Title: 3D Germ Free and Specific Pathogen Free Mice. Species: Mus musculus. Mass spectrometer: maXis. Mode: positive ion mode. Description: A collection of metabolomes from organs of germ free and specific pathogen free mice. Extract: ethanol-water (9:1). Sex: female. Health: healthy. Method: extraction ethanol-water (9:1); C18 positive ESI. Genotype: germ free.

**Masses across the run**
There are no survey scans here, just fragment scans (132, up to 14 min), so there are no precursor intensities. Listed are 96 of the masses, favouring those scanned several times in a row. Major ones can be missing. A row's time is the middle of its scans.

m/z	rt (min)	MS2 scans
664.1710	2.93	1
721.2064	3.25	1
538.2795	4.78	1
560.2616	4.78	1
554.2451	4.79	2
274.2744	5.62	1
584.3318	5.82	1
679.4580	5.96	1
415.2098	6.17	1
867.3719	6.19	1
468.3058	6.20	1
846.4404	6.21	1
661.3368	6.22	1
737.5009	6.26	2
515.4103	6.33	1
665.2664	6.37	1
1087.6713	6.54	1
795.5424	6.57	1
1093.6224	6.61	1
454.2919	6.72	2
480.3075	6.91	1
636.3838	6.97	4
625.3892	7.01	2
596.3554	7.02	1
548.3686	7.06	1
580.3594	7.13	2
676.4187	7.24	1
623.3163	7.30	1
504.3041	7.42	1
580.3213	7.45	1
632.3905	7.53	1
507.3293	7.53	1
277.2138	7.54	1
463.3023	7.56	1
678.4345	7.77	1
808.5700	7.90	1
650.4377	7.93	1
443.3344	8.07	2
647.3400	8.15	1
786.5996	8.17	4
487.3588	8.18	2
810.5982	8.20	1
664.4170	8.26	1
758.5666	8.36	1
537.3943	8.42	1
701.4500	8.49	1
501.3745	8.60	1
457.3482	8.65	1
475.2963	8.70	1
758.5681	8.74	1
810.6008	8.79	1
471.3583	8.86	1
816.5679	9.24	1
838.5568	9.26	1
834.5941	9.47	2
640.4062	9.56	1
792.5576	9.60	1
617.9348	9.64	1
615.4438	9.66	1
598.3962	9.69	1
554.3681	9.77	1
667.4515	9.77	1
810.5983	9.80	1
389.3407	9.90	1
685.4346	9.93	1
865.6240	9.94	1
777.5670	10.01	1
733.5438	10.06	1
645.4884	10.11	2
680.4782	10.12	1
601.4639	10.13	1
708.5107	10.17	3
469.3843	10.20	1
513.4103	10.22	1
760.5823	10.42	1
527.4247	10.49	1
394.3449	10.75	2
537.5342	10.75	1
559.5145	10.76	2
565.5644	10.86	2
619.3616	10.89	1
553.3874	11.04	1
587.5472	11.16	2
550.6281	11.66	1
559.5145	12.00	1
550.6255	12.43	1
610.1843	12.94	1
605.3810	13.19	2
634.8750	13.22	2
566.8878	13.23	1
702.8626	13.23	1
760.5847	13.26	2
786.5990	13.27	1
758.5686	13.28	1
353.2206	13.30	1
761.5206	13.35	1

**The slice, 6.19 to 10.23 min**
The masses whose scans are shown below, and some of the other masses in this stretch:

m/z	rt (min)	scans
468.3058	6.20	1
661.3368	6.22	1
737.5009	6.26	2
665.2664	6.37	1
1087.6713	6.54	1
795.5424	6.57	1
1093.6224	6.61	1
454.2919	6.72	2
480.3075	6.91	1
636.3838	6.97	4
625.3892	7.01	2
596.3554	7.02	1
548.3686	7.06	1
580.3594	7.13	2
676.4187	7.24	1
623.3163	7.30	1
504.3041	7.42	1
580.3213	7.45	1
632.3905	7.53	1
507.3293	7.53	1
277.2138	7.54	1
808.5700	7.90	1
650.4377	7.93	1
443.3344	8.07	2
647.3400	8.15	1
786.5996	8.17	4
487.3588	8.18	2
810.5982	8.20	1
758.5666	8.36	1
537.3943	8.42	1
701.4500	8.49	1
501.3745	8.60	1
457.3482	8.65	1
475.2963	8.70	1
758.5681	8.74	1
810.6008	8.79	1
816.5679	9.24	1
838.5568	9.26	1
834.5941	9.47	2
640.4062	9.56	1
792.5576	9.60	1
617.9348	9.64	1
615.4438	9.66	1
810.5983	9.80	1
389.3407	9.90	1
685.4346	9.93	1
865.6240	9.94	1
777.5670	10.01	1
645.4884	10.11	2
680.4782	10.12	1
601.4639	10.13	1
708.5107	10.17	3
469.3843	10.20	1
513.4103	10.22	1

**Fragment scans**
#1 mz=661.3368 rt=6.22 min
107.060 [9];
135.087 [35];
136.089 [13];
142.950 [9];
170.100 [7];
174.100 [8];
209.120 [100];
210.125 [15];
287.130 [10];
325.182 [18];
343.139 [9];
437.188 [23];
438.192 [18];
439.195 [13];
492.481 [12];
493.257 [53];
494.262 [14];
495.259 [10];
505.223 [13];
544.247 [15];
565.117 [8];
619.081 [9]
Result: Best ion formula, uncertain: C39H49O9+. This scan alone may not settle the call.

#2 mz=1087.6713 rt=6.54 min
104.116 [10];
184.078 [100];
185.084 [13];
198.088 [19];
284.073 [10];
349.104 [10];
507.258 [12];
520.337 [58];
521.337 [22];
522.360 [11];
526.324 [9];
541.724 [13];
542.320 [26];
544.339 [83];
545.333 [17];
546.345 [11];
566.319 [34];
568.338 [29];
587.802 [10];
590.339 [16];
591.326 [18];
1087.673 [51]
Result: Best ion formula, uncertain: C56H101N2O14P2+. This ion alone may not settle the call. Much of the strong signal is not assigned to this ion.

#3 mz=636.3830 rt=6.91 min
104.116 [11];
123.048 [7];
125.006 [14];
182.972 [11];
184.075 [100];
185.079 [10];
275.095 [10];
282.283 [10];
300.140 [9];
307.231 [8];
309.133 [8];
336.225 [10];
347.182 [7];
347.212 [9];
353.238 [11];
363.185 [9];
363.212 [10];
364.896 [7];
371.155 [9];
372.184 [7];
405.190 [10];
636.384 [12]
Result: Best ion formula, uncertain: C31H59NO10P+.
Peak assignments:
- 184.075 = C12H10NO+
- 300.140 = C21H18NO+
- 309.133 = C16H21O6+
- 347.182 = C13H32O8P+
- 405.190 = C15H34O10P+
- 636.384 = C31H59NO10P+ (precursor)

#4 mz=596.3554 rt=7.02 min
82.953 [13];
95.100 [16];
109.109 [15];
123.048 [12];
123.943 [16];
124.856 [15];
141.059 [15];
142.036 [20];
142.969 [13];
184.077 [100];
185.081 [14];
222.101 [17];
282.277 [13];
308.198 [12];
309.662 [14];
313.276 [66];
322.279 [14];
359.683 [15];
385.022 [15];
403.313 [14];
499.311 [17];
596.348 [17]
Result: Best ion formula, uncertain: C28H55NO10P+. This scan alone may not settle the call.

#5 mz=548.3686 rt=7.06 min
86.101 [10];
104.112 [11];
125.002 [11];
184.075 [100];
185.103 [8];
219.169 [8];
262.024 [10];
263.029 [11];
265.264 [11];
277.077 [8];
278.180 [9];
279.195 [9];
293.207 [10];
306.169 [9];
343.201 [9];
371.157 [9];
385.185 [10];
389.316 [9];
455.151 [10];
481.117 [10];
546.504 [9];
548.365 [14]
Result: Tentatively the lipid LPC 20:2 (C28H54NO7P, [M+H]+).
Peak assignments:
- 184.075 = C12H10NO+
- 279.195 = C17H27O3+
- 389.316 = C22H46O3P+
- 548.365 = C28H55NO7P+ (precursor)

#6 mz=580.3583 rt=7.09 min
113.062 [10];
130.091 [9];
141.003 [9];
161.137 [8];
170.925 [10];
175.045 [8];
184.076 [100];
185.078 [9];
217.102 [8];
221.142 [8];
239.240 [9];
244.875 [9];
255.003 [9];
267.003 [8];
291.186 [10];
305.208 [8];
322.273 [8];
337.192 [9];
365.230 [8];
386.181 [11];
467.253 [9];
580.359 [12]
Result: Best ion formula, uncertain: C28H55NO9P+. This scan alone may not settle the call.
Peak assignments:
- 184.076 = C12H10NO+
- 217.102 = C17H13+
- 322.273 = C20H36NO2+
- 467.253 = C25H40O6P+
- 580.359 = C28H55NO9P+ (precursor)

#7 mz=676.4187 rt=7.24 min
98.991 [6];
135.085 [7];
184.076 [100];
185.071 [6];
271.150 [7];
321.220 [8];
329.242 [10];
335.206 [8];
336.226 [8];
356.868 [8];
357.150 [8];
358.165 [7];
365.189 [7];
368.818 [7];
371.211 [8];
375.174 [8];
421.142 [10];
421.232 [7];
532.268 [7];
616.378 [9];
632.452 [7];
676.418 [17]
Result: Tentatively the lipid PS 28:2 (C34H62NO10P, [M+H]+).
Peak assignments:
- 184.076 = C12H10NO+
- 335.206 = C16H31O7+
- 357.150 = C24H21O3+
- 358.165 = C20H24NO5+
- 532.268 = C25H43NO9P+
- 676.418 = C34H63NO10P+ (precursor)

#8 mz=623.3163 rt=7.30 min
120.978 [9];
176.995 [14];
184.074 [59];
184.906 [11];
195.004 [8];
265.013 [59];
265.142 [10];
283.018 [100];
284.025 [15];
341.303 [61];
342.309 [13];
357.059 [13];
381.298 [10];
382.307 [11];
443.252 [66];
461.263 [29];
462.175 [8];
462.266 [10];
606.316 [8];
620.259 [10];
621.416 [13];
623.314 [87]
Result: Precursor loses C6H10O5 to 461.263, C6H12O6 to 443.252.

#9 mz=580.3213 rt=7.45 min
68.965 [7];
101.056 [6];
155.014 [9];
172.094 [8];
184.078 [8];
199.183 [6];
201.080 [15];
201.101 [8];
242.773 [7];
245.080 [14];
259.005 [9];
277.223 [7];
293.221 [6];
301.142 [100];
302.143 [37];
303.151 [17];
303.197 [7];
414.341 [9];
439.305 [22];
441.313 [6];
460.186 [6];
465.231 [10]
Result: Precursor loses C2H8NO4P to 439.305.

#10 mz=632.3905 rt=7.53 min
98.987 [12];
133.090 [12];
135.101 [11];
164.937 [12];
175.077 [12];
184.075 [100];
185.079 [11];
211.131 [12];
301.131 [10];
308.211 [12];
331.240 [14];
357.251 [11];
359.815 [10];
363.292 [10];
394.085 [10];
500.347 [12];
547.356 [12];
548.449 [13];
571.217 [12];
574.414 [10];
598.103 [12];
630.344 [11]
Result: Best ion formula, uncertain: C32H59NO9P+. Likely class: Glycerophospholipids.
Peak assignments:
- 135.101 = C6H15O3+
- 184.075 = C12H10NO+
- 301.131 = C17H19NO4+•

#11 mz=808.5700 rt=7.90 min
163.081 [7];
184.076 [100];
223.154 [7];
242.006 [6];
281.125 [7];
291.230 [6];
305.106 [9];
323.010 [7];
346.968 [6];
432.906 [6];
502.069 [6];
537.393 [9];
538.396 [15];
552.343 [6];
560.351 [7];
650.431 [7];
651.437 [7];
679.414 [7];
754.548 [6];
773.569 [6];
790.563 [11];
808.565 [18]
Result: C42H83NO11P+; most likely C42H82NO11P as [M+H]+. No structure assigned. Likely class: Glycerophospholipids.
Peak assignments:
- 184.076 = C12H10NO+
- 223.154 = C10H23O5+
- 242.006 = C5H9NO8P+
- 537.393 = C28H58O7P+
- 679.414 = C34H64O11P+
- 790.563 = C42H81NO10P+ (H2O lost)
- 808.565 = C42H83NO11P+ (precursor)
Ranked candidates:
- CCCCCCCCCCCCCCCC(=O)OCC(COP(=O)([O-])OCC[N+](C)(C)C)OC(=O)CCCCCCCC1OOC(CCCCCCCC)O1 as [M+H]+: 0.38
- CCCCCCCCCCCCCCCC(=O)OCC(COP(=O)(O)OCC[N+](C)(C)C)OC(=O)CCCCCCCC1OOOC1CCCCCCCC as [M]+: 0.05
- other: 0.57

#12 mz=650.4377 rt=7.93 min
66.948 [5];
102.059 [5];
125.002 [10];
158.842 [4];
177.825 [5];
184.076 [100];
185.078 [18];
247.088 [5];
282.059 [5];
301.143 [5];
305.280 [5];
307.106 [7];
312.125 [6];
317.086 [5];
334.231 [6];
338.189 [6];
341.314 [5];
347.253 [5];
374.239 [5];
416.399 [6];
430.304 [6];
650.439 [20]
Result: Probably PC 25:1;O, C33H64NO9P, as [M+H]+.
Peak assignments:
- 184.076 = C12H10NO+
- 650.439 = C33H65NO9P+ (precursor)

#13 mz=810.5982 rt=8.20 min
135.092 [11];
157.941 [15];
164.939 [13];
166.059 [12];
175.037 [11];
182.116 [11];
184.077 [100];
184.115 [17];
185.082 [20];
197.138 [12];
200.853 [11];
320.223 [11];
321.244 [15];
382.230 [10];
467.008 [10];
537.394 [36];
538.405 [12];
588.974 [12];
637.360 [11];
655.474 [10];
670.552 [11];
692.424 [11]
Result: Best ion formula, uncertain: C46H85NO8P+.

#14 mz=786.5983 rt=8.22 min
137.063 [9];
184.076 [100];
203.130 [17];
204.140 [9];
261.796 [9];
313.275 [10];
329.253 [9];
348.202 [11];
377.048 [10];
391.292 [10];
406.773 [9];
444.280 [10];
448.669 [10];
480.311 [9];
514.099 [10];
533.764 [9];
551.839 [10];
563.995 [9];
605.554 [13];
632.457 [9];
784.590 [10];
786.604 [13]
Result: Best ion formula, uncertain: C44H85NO8P+. Likely class: Glycerophospholipids.
Peak assignments:
- 184.076 = C12H10NO+
- 203.130 = C13H17NO+•
- 313.275 = C19H37O3+
- 480.311 = C23H47NO7P+
- 786.604 = C44H85NO8P+ (precursor)

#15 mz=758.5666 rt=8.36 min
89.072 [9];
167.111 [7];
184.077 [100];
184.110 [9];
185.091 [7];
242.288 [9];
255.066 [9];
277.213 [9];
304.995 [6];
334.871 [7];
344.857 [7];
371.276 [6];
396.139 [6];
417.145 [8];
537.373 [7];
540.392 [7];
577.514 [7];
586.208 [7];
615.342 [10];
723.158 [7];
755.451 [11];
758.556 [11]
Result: Composition C42H81NO8P+; not identified further.

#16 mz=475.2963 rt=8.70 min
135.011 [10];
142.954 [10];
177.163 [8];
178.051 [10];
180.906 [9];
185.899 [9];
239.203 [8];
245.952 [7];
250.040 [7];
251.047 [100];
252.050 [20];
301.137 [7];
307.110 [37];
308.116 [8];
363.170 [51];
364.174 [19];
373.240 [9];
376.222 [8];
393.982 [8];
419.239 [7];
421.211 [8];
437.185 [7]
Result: C28H44O4P+; most likely C28H43O4P as [M+H]+. No structure assigned. Likely class: Organic phosphoric acids and derivatives.
Peak assignments:
- 177.163 = C13H21+
- 251.047 = C12H12O4P+
- 307.110 = C16H20O4P+
Ranked candidates for C28H43O4P [M+H]+:
- bis(4-tert-butylphenyl) 2-ethylhexyl phosphate, CCCCC(CC)COP(=O)(Oc1ccc(C(C)(C)C)cc1)Oc1ccc(C(C)(C)C)cc1: 0.20
- CC(C)(C)CC(C)(C)c1ccc(OP(=O)(O)Oc2ccc(C(C)(C)CC(C)(C)C)cc2)cc1: 0.18
- bis(2,4-ditert-butylphenyl) hydrogen phosphate, CC(C)(C)c1ccc(OP(=O)(O)Oc2ccc(C(C)(C)C)cc2C(C)(C)C)c(C(C)(C)C)c1: 0.05
- other: 0.57

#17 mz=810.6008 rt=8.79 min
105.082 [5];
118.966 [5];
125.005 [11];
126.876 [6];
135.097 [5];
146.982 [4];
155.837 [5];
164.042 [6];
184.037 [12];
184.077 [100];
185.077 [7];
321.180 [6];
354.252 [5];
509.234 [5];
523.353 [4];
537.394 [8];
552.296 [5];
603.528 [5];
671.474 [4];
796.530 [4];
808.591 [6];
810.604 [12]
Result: Composition C46H85NO8P+; not identified further.

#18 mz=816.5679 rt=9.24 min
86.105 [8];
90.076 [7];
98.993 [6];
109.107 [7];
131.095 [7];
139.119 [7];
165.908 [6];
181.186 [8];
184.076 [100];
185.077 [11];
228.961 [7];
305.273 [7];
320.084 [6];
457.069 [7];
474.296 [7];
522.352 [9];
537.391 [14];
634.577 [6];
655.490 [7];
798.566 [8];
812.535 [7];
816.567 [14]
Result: Tentatively the lipid PC 36:3;O2 (C44H82NO10P, [M+H]+). This scan alone may not settle the call.
Peak assignments:
- 184.076 = C12H10NO+
- 522.352 = C26H53NO7P+
- 537.391 = C28H58O7P+
- 634.577 = C40H76NO4+
- 798.566 = C44H81NO9P+ (H2O lost)
- 816.567 = C44H83NO10P+ (precursor)

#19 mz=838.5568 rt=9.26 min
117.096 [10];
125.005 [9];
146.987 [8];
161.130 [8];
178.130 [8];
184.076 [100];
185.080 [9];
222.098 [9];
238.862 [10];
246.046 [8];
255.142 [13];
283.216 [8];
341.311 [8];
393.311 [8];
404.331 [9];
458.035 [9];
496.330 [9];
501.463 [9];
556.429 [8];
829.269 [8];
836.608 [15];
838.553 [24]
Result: C46H81NO10P+; most likely C46H80NO10P as [M+H]+. No structure assigned. Likely class: Glycerophospholipids.
Peak assignments:
- 184.076 = C12H10NO+
- 222.098 = C8H16NO6+
- 393.311 = C21H46O4P+
- 838.553 = C46H81NO10P+ (precursor)

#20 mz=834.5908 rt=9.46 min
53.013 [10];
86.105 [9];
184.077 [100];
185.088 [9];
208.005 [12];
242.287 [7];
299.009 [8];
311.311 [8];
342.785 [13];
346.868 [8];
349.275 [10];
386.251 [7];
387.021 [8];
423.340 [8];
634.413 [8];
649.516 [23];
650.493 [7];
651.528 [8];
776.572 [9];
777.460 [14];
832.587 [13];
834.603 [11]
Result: Unknown.

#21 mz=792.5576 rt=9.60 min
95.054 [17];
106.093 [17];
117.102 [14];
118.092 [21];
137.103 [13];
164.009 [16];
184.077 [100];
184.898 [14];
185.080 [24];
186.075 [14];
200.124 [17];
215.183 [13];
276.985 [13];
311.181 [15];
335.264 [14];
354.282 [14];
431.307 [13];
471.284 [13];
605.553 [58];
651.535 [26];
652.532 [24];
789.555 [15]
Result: Best ion formula, uncertain: C45H79NO8P+. This scan alone may not settle the call.

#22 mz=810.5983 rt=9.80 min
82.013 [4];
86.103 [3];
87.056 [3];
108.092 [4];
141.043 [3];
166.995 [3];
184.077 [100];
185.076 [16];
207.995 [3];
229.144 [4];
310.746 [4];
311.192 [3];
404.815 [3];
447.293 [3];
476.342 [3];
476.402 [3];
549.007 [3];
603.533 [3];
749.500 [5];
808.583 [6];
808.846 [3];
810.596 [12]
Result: Probably PC 38:4, C46H84NO8P, as [M+H]+.
Peak assignments:
- 184.077 = C12H10NO+
- 810.596 = C46H85NO8P+ (precursor)

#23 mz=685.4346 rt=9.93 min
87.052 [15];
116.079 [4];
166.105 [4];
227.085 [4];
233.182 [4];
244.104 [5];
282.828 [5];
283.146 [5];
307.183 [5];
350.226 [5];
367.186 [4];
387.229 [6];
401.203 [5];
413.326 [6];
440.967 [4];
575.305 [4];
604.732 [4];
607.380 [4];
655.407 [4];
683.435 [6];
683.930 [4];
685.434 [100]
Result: Composition C42H63NaO4P+; not identified further. This ion alone may not settle the call.

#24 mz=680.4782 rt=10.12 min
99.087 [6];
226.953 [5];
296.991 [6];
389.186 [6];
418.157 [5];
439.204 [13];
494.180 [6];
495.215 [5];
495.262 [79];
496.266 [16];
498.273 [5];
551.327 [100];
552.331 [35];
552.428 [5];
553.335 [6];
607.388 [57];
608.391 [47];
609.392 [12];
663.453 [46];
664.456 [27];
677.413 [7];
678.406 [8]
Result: Likely Tris(2,4-di-tert-butylphenyl)phosphate, CC(C)(C)c1ccc(OP(=O)(Oc2ccc(C(C)(C)C)cc2C(C)(C)C)Oc2ccc(C(C)(C)C)cc2C(C)(C)C)c(C(C)(C)C)c1 (C42H63O4P, [M+NH4]+). Likely class: Organic phosphoric acids and derivatives.
Peak assignments:
- 389.186 = C22H30O4P+
- 439.204 = C26H32O4P+
- 551.327 = C34H48O4P+
- 607.388 = C38H56O4P+ (C4H11N lost)
- 663.453 = C42H64O4P+ (NH3 lost)
Ranked candidates for C42H63O4P [M+NH4]+:
- Tris(2,4-di-tert-butylphenyl)phosphate, CC(C)(C)c1ccc(OP(=O)(Oc2ccc(C(C)(C)C)cc2C(C)(C)C)Oc2ccc(C(C)(C)C)cc2C(C)(C)C)c(C(C)(C)C)c1: 0.78
- other: 0.22

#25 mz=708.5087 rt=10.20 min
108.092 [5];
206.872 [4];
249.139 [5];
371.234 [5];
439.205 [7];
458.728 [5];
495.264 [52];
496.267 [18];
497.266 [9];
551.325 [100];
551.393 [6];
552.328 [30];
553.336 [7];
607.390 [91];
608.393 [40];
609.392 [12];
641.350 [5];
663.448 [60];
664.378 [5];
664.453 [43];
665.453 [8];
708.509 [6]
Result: Best ion formula, uncertain: C49H67NNaO+. This scan alone may not settle the call.

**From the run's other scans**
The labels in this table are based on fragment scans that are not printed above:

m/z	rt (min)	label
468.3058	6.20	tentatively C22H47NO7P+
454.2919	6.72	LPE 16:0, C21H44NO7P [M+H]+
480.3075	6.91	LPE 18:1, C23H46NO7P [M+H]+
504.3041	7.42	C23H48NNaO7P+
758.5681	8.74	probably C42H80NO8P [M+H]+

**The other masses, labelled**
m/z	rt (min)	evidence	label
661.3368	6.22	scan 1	tentatively C39H49O9+
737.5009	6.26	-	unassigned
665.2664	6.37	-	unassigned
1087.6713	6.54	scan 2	tentatively C56H101N2O14P2+ (the spectrum may be mixed)
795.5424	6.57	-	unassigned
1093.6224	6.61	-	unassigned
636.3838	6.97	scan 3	tentatively C31H59NO10P+
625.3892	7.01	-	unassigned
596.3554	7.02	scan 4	tentatively C28H55NO10P+
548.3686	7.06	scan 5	tentatively LPC 20:2, C28H54NO7P [M+H]+
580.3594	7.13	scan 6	tentatively C28H55NO9P+
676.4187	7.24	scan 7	tentatively PS 28:2, C34H62NO10P [M+H]+
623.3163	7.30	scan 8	unassigned
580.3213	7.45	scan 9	unassigned
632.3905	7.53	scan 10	tentatively C32H59NO9P+
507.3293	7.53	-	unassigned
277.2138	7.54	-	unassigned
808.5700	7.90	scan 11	probably C42H82NO11P [M+H]+
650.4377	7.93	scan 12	likely PC 25:1;O, C33H64NO9P [M+H]+
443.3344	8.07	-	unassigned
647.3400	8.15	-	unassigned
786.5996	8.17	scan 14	tentatively C44H85NO8P+
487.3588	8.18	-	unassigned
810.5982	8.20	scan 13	tentatively C46H85NO8P+
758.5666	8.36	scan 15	probably C42H81NO8P+
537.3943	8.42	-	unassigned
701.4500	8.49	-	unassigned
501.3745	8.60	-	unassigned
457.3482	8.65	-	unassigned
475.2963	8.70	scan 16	probably C28H43O4P [M+H]+
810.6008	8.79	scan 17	probably C46H85NO8P+
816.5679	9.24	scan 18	tentatively PC 36:3;O2, C44H82NO10P [M+H]+
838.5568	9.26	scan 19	probably C46H80NO10P [M+H]+
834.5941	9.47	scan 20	unassigned
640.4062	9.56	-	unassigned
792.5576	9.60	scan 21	tentatively C45H79NO8P+
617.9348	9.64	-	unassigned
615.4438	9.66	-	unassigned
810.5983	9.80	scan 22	likely PC 38:4, C46H84NO8P [M+H]+
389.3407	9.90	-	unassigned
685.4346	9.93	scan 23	probably C42H63NaO4P+
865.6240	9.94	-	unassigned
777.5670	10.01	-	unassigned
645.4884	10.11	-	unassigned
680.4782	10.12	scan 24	likely Tris(2,4-di-tert-butylphenyl)phosphate, C42H63O4P [M+NH4]+, usually a lab contaminant
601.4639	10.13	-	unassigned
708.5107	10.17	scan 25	tentatively C49H67NNaO+
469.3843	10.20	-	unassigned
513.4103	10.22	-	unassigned